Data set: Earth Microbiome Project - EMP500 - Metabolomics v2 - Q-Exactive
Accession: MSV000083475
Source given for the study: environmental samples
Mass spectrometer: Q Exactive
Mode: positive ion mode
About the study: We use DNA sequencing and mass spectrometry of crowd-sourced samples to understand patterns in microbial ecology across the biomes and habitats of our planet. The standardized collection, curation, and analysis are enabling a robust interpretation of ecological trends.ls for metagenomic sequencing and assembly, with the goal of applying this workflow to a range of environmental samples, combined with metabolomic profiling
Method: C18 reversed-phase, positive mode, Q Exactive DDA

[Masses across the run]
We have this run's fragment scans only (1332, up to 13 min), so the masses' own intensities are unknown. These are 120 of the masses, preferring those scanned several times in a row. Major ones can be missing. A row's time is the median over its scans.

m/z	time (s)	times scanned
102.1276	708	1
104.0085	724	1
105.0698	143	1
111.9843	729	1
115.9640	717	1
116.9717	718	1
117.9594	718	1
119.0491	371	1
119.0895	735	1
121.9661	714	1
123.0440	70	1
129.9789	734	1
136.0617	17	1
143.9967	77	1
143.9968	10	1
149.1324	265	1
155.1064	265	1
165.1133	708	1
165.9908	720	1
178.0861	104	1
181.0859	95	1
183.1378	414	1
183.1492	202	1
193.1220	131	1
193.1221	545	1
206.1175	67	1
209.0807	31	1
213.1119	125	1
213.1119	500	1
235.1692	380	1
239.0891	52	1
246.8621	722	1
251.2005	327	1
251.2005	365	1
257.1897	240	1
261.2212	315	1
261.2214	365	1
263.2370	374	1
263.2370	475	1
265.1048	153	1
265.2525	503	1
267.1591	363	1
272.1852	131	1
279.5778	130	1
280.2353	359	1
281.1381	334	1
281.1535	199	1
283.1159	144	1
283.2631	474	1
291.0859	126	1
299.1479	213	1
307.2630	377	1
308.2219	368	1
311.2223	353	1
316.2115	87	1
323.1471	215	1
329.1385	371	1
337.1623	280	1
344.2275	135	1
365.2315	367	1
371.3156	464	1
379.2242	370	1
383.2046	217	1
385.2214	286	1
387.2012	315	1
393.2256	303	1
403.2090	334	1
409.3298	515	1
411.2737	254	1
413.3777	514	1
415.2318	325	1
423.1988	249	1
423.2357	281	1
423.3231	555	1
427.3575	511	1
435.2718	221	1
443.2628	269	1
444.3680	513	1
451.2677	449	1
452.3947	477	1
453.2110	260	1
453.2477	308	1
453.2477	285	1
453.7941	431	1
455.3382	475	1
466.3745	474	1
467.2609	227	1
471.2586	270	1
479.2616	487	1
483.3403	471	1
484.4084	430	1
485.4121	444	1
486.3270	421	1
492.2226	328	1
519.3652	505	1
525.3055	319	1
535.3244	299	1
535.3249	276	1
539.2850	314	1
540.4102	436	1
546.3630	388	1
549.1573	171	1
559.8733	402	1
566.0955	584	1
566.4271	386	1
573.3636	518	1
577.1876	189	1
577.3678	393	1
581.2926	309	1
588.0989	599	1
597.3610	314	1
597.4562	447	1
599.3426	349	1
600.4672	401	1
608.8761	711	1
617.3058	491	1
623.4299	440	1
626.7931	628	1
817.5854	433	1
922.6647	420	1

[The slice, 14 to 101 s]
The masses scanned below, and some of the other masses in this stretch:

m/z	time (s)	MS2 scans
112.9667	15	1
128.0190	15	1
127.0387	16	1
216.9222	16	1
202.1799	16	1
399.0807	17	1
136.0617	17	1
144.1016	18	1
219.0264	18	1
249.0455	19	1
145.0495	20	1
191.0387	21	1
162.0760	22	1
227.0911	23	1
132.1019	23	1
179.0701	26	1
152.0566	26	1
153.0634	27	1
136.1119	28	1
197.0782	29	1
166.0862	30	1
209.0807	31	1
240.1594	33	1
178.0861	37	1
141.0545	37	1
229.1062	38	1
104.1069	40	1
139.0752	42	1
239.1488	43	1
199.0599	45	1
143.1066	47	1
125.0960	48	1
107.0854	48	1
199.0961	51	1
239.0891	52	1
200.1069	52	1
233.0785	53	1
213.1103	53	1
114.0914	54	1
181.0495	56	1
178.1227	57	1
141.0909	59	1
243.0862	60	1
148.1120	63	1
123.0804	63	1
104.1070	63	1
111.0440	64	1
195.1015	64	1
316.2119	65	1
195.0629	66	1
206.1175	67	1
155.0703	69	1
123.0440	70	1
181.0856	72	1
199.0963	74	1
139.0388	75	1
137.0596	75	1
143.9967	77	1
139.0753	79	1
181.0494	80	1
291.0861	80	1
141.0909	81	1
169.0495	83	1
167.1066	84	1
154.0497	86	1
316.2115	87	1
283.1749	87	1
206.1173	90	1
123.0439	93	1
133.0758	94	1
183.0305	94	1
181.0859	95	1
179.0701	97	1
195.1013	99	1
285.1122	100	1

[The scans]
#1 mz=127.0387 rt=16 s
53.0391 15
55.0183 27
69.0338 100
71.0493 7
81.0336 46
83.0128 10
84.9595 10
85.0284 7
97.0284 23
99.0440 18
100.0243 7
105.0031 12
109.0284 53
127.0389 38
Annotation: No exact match. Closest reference: Monomethyl glutaric acid, COC(=O)CCCC(=O)O ([M+H-H2O]+ 129.0546), shifted by -2.0157 (-H2). (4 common, 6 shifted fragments) That gives C6H7O3+. Treat the relationship as a lead only.
Peak formulas, by exact mass:
53.0391 C4H5+ (loss of C2H2O3)
55.0183 C3H3O+ (loss of C3H4O2)
69.0338 C4H5O+ (loss of C2H2O2)
71.0493 C4H7O+ (loss of C2O2)
81.0336 C5H5O+ (loss of CH2O2)
83.0128 C4H3O2+ (loss of C2H4O)
85.0284 C4H5O2+ (loss of C2H2O)
97.0284 C5H5O2+ (loss of CH2O)
99.0440 C5H7O2+ (loss of CO)
109.0284 C6H5O2+ (loss of H2O)
127.0389 C6H7O3+ precursor

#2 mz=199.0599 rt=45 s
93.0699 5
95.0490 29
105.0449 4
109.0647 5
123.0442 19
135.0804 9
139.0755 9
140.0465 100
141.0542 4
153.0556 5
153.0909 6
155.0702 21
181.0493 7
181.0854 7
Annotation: Likely Syringic acid, COc1cc(C(=O)O)cc(OC)c1O or a close isomer (C9H10O5, [M+H]+). Likely class: Benzene and substituted derivatives.
Ranked candidates for C9H10O5 [M+H]+:
Syringic acid, COc1cc(C(=O)O)cc(OC)c1O: 0.40
not listed: 0.60
Peak formulas, by exact mass:
93.0699 C7H9+ (loss of C2H2O5)
95.0490 C6H7O+ (loss of C3H4O4)
109.0647 C7H9O+ (loss of C2H2O4)
123.0442 C7H7O2+ (loss of C2H4O3)
140.0465 C7H8O3+•
141.0542 C7H9O3+ (loss of C2H2O2)
155.0702 C8H11O3+ (loss of CO2)
181.0493 C9H9O4+ (loss of H2O)

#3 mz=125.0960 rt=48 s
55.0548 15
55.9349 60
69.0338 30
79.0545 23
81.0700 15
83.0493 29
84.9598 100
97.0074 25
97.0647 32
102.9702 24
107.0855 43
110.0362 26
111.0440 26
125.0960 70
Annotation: Ion formula C8H13O+; adduct and structure open.

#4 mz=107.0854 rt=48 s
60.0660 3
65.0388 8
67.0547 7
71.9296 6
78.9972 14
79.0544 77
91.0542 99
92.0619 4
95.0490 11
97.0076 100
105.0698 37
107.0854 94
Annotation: Ion formula C8H11+; adduct and structure open.
Ranked candidates for C8H12O [M+H-H2O]+:
2,5-dimethylcyclohexa-2,4-dien-1-ol, CC1=CC=C(C)C(O)C1: 0.07
1,5-dimethylcyclohexa-2,4-dien-1-ol, CC1=CC=CC(C)(O)C1: 0.06
1,4-dimethylcyclohexa-2,4-dien-1-ol, CC1=CCC(C)(O)C=C1: 0.05
not listed: 0.82
Peak formulas, by exact mass:
65.0388 C5H5+ (loss of C3H6)
67.0547 C5H7+ (loss of C3H4)
79.0544 C6H7+ (loss of C2H4)
91.0542 C7H7+ (loss of CH4)
107.0854 C8H11+ precursor

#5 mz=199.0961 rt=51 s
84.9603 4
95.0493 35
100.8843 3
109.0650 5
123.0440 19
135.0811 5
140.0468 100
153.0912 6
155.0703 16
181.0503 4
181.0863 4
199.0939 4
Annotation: Likely formula C10H14O4 ([M+H]+, ion C10H15O4+). This scan alone may not settle the call.
Peak formulas, by exact mass:
95.0493 C6H7O+ (loss of C4H8O3)
109.0650 C7H9O+ (loss of C3H6O3)
123.0440 C7H7O2+ (loss of C3H8O2)
135.0811 C9H11O+ (loss of CH2O2 + H2O)
140.0468 C7H8O3+•
153.0912 C9H13O2+ (loss of CH2O2)
155.0703 C8H11O3+ (loss of C2H4O)
181.0863 C10H13O3+ (loss of H2O)

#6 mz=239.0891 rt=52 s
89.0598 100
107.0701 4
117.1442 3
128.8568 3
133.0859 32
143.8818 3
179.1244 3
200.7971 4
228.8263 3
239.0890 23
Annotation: Small ions: 133.0859 C6H13O3+, 89.0598 C4H9O2+. Possible markers: 133.0859 (polyethylene glycol unit), 89.0598 (polyethylene glycol unit). Ranked ion formulas (unconfirmed): C10H16NaO5+, score 0.11.

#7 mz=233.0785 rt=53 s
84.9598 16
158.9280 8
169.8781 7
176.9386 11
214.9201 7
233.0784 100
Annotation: Likely inorganic or metal-containing ion. This scan alone may not settle the call.

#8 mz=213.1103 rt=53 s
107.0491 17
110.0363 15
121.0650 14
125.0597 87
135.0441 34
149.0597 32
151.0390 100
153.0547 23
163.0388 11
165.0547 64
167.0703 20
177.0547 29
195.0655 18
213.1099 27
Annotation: Small ions: 167.0703 C9H11O3+, 153.0547 C8H9O3+, 125.0597 C7H9O2+, 107.0491 C7H7O+.

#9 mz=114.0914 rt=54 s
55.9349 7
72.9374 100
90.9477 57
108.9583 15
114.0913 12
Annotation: Ion formula probably C6H12NO+. Much of the strong signal is not assigned to this ion.

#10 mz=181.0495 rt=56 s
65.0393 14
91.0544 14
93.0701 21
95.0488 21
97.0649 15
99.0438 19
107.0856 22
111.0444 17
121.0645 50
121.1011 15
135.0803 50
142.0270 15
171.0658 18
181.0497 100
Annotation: Likely formula C9H8O4 ([M+H]+, ion C9H9O4+).
Ranked candidates for C9H8O4 [M+H]+:
4-acetoxybenzoic acid, CC(=O)Oc1ccc(C(=O)O)cc1: 0.13
Aspirin, CC(=O)Oc1ccccc1C(=O)O: 0.04
not listed: 0.83
Peak formulas, by exact mass:
65.0393 C5H5+ (loss of C4H4O4)
91.0544 C7H7+ (loss of C2H2O4)
93.0701 C7H9+ (loss of C2O4)
95.0488 C6H7O+ (loss of C3H2O3)
97.0649 C6H9O+ (loss of C3O3)
99.0438 C5H7O2+ (loss of C4H2O2)
111.0444 C6H7O2+ (loss of C3H2O2)
181.0497 C9H9O4+ precursor

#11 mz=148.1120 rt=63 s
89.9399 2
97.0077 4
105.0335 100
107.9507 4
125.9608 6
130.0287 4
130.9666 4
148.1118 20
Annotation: Ion formula probably C10H14N+. This ion alone may not settle the call. Much of the strong signal is not assigned to this ion.

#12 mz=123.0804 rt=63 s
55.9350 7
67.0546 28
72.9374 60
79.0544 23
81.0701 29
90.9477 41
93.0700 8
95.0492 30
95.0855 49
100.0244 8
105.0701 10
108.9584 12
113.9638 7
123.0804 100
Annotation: Ion formula C8H11O+; adduct and structure open.
Peak formulas, by exact mass:
67.0546 C5H7+ (loss of C3H4O)
79.0544 C6H7+ (loss of C2H4O)
81.0701 C6H9+ (loss of C2H2O)
93.0700 C7H9+ (loss of CH2O)
95.0492 C6H7O+ (loss of C2H4)
95.0855 C7H11+ (loss of CO)
105.0701 C8H9+ (loss of H2O)
123.0804 C8H11O+ precursor

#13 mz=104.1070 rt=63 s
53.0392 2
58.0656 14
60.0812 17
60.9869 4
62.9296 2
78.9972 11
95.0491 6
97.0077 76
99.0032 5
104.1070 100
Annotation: Ion formula C5H14NO+; adduct and structure open.

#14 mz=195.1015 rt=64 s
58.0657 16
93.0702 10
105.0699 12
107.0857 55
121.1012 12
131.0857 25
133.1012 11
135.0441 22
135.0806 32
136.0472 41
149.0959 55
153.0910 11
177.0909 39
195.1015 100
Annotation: Likely formula C11H14O3 ([M+H]+, ion C11H15O3+).
Ranked candidates for C11H14O3 [M+H]+:
Galiellalactone, CC1C=C2C(=O)OC3CCC(C1)C23O: 0.19
Dehydrololiolide, (R)-, CC1(C)CC(=O)CC2(C)OC(=O)C=C12: 0.06
4a,5-dimethyl-4,5,6,7-tetrahydroisochromene-1,3-dione, CC1CCC=C2C(=O)OC(=O)CC21C: 0.04
8-methyl-2-oxatricyclo[6.3.0.01,5]undecane-3,9-dione, CC12CCC3CC(=O)OC31CCC2=O: 0.03
not listed: 0.68
Peak formulas, by exact mass:
93.0702 C7H9+ (loss of C4H6O3)
105.0699 C8H9+ (loss of C3H6O3)
107.0857 C8H11+ (loss of C3H4O3)
121.1012 C9H13+ (loss of C2H2O3)
131.0857 C10H11+ (loss of CH2O2 + H2O)
133.1012 C10H13+ (loss of CH2O3)
135.0441 C8H7O2+ (loss of C3H8O)
135.0806 C9H11O+ (loss of C2H4O2)
149.0959 C10H13O+ (loss of CH2O2)
153.0910 C9H13O2+ (loss of C2H2O)
177.0909 C11H13O2+ (loss of H2O)
195.1015 C11H15O3+ precursor

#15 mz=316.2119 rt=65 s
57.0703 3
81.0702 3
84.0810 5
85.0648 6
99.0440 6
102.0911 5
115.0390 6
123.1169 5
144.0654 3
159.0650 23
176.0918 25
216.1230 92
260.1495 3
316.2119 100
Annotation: Tentatively COC(=O)CCC(=O)OCCN1C(C)(C)CC(O)CC1(C)C (C16H29NO5, [M+H]+).
Ranked candidates for C16H29NO5 [M+H]+:
COC(=O)CCC(=O)OCCN1C(C)(C)CC(O)CC1(C)C: 0.66
C=C(CC(=O)OC)OOCCN1C(C)(C)CC(O)CC1(C)C: 0.06
COC(=O)CCC(=O)OCCN1C(C)(C)CCC(O)C1(C)C: 0.03
not listed: 0.25
Peak formulas, by exact mass:
84.0810 C5H10N+
85.0648 C5H9O+
99.0440 C5H7O2+
102.0911 C5H12NO+
115.0390 C5H7O3+
123.1169 C9H15+ (loss of C7H15NO5)
159.0650 C7H11O4+ (loss of C9H19NO)
176.0918 C7H14NO4+ (loss of C9H16O)
216.1230 C10H18NO4+ (loss of C6H12O)
316.2119 C16H30NO5+ precursor

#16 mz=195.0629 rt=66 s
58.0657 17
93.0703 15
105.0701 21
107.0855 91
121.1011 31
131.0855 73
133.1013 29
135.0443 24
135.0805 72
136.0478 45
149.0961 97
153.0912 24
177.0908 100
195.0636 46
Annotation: Ion formula probably C8H12NaO4+.

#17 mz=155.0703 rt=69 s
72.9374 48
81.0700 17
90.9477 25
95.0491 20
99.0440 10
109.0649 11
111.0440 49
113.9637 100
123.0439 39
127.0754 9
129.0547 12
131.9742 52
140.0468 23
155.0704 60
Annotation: Likely formula C8H10O3 ([M+H]+, ion C8H11O3+).

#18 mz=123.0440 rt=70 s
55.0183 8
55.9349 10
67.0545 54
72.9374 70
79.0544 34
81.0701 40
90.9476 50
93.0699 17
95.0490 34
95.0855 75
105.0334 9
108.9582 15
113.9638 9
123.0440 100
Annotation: Ion formula C7H7O2+; adduct and structure open. Possibly formed in the source.

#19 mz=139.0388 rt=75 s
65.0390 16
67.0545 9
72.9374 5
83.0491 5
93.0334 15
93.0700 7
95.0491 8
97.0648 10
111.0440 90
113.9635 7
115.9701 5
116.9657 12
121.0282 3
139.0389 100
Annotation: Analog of 2,3-Dihydroxybenzoic acid (O=C(O)c1cccc(O)c1O); mass difference -15.9949, -O. (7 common, 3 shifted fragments) Ion C7H7O3+, neutral C7H6O3. The formula is firmer than the structure.
Peak formulas, by exact mass:
65.0390 C5H5+ (loss of C2H2O3)
93.0334 C6H5O+ (loss of CH2O2)
95.0491 C6H7O+ (loss of CO2)
111.0440 C6H7O2+ (loss of CO)
121.0282 C7H5O2+ (loss of H2O)
139.0389 C7H7O3+ precursor

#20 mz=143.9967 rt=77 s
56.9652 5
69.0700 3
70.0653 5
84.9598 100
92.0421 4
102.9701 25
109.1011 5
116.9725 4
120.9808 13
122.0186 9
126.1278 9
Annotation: Likely inorganic or metal-containing ion.

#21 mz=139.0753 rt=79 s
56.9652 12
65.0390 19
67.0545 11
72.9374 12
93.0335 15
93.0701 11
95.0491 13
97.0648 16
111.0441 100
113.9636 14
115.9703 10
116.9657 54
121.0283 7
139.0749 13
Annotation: Likely formula C8H10O2 ([M+H]+, ion C8H11O2+).
Peak formulas, by exact mass:
65.0390 C5H5+ (loss of C3H6O2)
67.0545 C5H7+ (loss of C3H4O2)
93.0335 C6H5O+ (loss of C2H6O)
93.0701 C7H9+ (loss of CH2O2)
95.0491 C6H7O+ (loss of C2H4O)
97.0648 C6H9O+ (loss of C2H2O)
111.0441 C6H7O2+ (loss of C2H4)
139.0749 C8H11O2+ precursor

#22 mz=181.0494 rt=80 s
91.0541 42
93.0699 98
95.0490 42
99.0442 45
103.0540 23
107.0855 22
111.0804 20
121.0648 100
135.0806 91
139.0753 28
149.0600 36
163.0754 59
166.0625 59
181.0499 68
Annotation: Likely Syringic acid, COc1cc(C(=O)O)cc(OC)c1O or a close isomer (C9H10O5, [M+H-H2O]+).
Ranked candidates for C9H10O5 [M+H-H2O]+:
Syringic acid, COc1cc(C(=O)O)cc(OC)c1O: 0.49
3-Hydroxy-4,5-dimethoxybenzoic acid, COc1cc(C(=O)O)cc(O)c1OC: 0.04
not listed: 0.47
Peak formulas, by exact mass:
91.0541 C7H7+ (loss of C2H2O4)
93.0699 C7H9+ (loss of C2O4)
95.0490 C6H7O+ (loss of C3H2O3)
99.0442 C5H7O2+ (loss of C4H2O2)
103.0540 C8H7+ (loss of CH2O4)
181.0499 C9H9O4+ precursor

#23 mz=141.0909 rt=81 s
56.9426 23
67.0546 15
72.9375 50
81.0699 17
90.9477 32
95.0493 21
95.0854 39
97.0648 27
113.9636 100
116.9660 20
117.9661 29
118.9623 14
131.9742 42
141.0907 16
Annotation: Likely formula C8H12O2 ([M+H]+, ion C8H13O2+). Much of the strong signal is not assigned to this ion.

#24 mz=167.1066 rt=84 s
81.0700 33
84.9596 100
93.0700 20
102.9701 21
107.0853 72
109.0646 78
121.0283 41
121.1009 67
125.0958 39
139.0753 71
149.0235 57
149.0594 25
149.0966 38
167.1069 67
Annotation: Likely formula C10H14O2 ([M+H]+, ion C10H15O2+).
Peak formulas, by exact mass:
81.0700 C6H9+ (loss of C4H6O2)
93.0700 C7H9+ (loss of C3H6O2)
107.0853 C8H11+ (loss of C2H4O2)
109.0646 C7H9O+ (loss of C3H6O)
121.1009 C9H13+ (loss of CH2O2)
125.0958 C8H13O+ (loss of C2H2O)
139.0753 C8H11O2+ (loss of C2H4)
149.0966 C10H13O+ (loss of H2O)
167.1069 C10H15O2+ precursor

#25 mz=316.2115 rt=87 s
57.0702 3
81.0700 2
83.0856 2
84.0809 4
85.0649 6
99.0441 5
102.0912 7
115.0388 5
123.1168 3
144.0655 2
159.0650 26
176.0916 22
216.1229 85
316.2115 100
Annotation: Tentatively COC(=O)CCC(=O)OCCN1C(C)(C)CC(O)CC1(C)C (C16H29NO5, [M+H]+).
Ranked candidates for C16H29NO5 [M+H]+:
COC(=O)CCC(=O)OCCN1C(C)(C)CC(O)CC1(C)C: 0.66
C=C(CC(=O)OC)OOCCN1C(C)(C)CC(O)CC1(C)C: 0.06
COC(=O)CCC(=O)OCCN1C(C)(C)CCC(O)C1(C)C: 0.03
not listed: 0.25
Peak formulas, by exact mass:
84.0809 C5H10N+
85.0649 C5H9O+
99.0441 C5H7O2+
102.0912 C5H12NO+
115.0388 C5H7O3+
159.0650 C7H11O4+ (loss of C9H19NO)
176.0916 C7H14NO4+ (loss of C9H16O)
216.1229 C10H18NO4+ (loss of C6H12O)
316.2115 C16H30NO5+ precursor

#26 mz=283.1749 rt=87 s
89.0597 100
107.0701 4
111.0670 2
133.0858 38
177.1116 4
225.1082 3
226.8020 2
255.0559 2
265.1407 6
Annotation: Likely Hexaethylene glycol, OCCOCCOCCOCCOCCOCCO (C12H26O7, [M+H]+). Likely class: Organooxygen compounds.
Ranked candidates for C12H26O7 [M+H]+:
Hexaethylene glycol, OCCOCCOCCOCCOCCOCCO: 0.82
not listed: 0.18
Peak formulas, by exact mass:
89.0597 C4H9O2+ (piece *CCOCCO)
107.0701 C4H11O3+ (piece *OCCOCCO)
133.0858 C6H13O3+ (piece *CCOCCOCCO)
177.1116 C8H17O4+ (piece *CCOCCOCCOCCO)

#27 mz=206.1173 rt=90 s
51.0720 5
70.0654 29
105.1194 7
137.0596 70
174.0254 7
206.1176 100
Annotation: Likely formula C12H15NO2 ([M+H]+, ion C12H16NO2+).
Ranked candidates for C12H15NO2 [M+H]+:
1-(2-pyrrolidin-3-yloxyphenyl)ethanone, CC(=O)c1ccccc1OC1CCNC1: 0.25
not listed: 0.75
Peak formulas, by exact mass:
70.0654 C4H8N+ (loss of C8H8O2)
137.0596 C8H9O2+ (loss of C4H7N)
206.1176 C12H16NO2+ precursor

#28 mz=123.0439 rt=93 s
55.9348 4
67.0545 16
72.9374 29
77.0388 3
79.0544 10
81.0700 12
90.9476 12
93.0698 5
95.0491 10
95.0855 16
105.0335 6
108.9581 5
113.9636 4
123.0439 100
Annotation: Likely formula C7H6O2 ([M+H]+, ion C7H7O2+).

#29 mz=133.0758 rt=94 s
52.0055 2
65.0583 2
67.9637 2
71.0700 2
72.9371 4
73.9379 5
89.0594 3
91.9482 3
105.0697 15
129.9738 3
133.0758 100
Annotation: Ion formula probably C8H9N2+.

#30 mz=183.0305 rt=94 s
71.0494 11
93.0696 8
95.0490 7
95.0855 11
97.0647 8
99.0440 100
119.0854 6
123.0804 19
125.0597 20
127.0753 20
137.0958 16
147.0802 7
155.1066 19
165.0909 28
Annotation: Small ions: 95.0490 C6H7O+, 71.0494 C4H7O+.

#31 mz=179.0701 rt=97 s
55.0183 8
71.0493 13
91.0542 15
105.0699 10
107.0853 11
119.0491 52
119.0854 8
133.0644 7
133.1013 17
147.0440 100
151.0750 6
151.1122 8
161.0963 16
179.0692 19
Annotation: [M+H]+ of C10H10O3; a weak lead is Methyl 4-hydroxycinnamate, COC(=O)C=Cc1ccc(O)cc1 or something close to it.
Ranked candidates for C10H10O3 [M+H]+:
Methyl 4-hydroxycinnamate, COC(=O)C=Cc1ccc(O)cc1: 0.38
Coniferyl aldehyde, COc1cc(C=CC=O)ccc1O: 0.07
not listed: 0.55
Peak formulas, by exact mass:
55.0183 C3H3O+ (loss of C7H8O2)
71.0493 C4H7O+ (loss of C6H4O2)
91.0542 C7H7+ (loss of C3H4O3)
105.0699 C8H9+ (loss of C2H2O3)
107.0853 C8H11+ (loss of C2O3)
119.0491 C8H7O+ (loss of C2H4O2)
133.0644 C9H9O+ (loss of CH2O2)
147.0440 C9H7O2+ (loss of CH4O)
151.0750 C9H11O2+ (loss of CO)
179.0692 C10H11O3+ precursor

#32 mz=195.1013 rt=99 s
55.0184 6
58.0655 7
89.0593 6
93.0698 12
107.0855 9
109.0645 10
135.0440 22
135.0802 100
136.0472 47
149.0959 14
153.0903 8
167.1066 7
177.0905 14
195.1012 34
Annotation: Likely formula C11H14O3 ([M+H]+, ion C11H15O3+). This scan alone may not settle the call.
Peak formulas, by exact mass:
55.0184 C3H3O+ (loss of C8H12O2)
93.0698 C7H9+ (loss of C4H6O3)
107.0855 C8H11+ (loss of C3H4O3)
109.0645 C7H9O+ (loss of C4H6O2)
135.0440 C8H7O2+ (loss of C3H8O)
135.0802 C9H11O+ (loss of C2H4O2)
149.0959 C10H13O+ (loss of CH2O2)
153.0903 C9H13O2+ (loss of C2H2O)
167.1066 C10H15O2+ (loss of CO)
177.0905 C11H13O2+ (loss of H2O)
195.1012 C11H15O3+ precursor

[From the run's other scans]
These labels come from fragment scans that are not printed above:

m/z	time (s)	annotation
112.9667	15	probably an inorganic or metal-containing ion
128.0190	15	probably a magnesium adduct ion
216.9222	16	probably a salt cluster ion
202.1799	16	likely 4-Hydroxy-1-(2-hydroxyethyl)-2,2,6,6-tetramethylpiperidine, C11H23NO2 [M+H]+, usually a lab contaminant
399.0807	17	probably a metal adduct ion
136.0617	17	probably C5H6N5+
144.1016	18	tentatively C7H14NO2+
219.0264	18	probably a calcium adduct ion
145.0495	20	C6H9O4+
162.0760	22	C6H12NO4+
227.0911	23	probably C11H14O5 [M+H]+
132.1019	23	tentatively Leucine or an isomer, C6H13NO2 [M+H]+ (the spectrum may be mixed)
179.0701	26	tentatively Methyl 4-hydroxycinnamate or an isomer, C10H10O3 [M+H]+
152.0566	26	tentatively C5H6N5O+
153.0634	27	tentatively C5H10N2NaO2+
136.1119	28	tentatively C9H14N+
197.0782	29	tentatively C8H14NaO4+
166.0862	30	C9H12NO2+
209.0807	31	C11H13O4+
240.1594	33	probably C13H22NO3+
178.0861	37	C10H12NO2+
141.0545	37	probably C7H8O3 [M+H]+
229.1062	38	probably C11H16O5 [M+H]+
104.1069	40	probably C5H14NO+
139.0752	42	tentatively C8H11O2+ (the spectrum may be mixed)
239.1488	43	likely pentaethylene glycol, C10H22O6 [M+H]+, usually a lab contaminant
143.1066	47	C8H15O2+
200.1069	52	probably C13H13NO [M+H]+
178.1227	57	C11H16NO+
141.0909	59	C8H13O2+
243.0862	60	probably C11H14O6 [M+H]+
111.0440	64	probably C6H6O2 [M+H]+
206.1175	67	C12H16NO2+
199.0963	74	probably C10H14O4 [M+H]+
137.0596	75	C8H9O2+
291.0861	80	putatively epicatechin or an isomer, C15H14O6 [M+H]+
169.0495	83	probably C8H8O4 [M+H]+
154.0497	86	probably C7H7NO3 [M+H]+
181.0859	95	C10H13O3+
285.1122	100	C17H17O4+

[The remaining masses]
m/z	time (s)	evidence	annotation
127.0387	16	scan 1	C6H7O3+
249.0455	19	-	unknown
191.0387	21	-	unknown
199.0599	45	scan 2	likely Syringic acid or an isomer, C9H10O5 [M+H]+
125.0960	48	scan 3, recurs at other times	probably C8H13O+ (perhaps background, or a peak's tail)
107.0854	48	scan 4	C8H11+
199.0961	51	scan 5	probably C10H14O4 [M+H]+
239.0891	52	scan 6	unknown
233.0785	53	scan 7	probably an inorganic or metal-containing ion
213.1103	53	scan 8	unknown
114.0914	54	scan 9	tentatively C6H12NO+ (the spectrum may be mixed)
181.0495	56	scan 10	probably C9H8O4 [M+H]+
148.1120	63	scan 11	tentatively C10H14N+ (the spectrum may be mixed)
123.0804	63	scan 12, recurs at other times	C8H11O+ (perhaps background, or a peak's tail)
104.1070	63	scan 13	probably C5H14NO+
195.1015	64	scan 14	probably C11H14O3 [M+H]+
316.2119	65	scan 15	tentatively COC(=O)CCC(=O)OCCN1C(C)(C)CC(O)CC1(C)C, C16H29NO5 [M+H]+, usually a lab contaminant
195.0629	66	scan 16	tentatively C8H12NaO4+
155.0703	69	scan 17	probably C8H10O3 [M+H]+
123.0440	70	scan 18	probably C7H7O2+
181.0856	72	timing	probably [M+H-H2O]+ of the molecule that gives 199.0963 (C10H14O4)
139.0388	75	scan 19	C7H7O3+
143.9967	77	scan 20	probably an inorganic or metal-containing ion
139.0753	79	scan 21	probably C8H10O2 [M+H]+
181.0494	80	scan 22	likely Syringic acid or an isomer, C9H10O5 [M+H-H2O]+
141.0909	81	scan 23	probably C8H12O2 [M+H]+ (the spectrum may be mixed)
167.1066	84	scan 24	probably C10H14O2 [M+H]+
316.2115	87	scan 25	tentatively COC(=O)CCC(=O)OCCN1C(C)(C)CC(O)CC1(C)C, C16H29NO5 [M+H]+, usually a lab contaminant
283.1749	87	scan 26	likely Hexaethylene glycol, C12H26O7 [M+H]+, usually a lab contaminant
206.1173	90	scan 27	probably C12H15NO2 [M+H]+
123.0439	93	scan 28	probably C7H6O2 [M+H]+
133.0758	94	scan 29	tentatively C8H9N2+
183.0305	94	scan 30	unknown
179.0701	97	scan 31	tentatively Methyl 4-hydroxycinnamate or an isomer, C10H10O3 [M+H]+
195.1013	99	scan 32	probably C11H14O3 [M+H]+

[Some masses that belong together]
- At 74 s, 2 masses probably come from one molecule, C10H14O4: 199.0963 [M+H]+ and 181.0856 [M+H-H2O]+.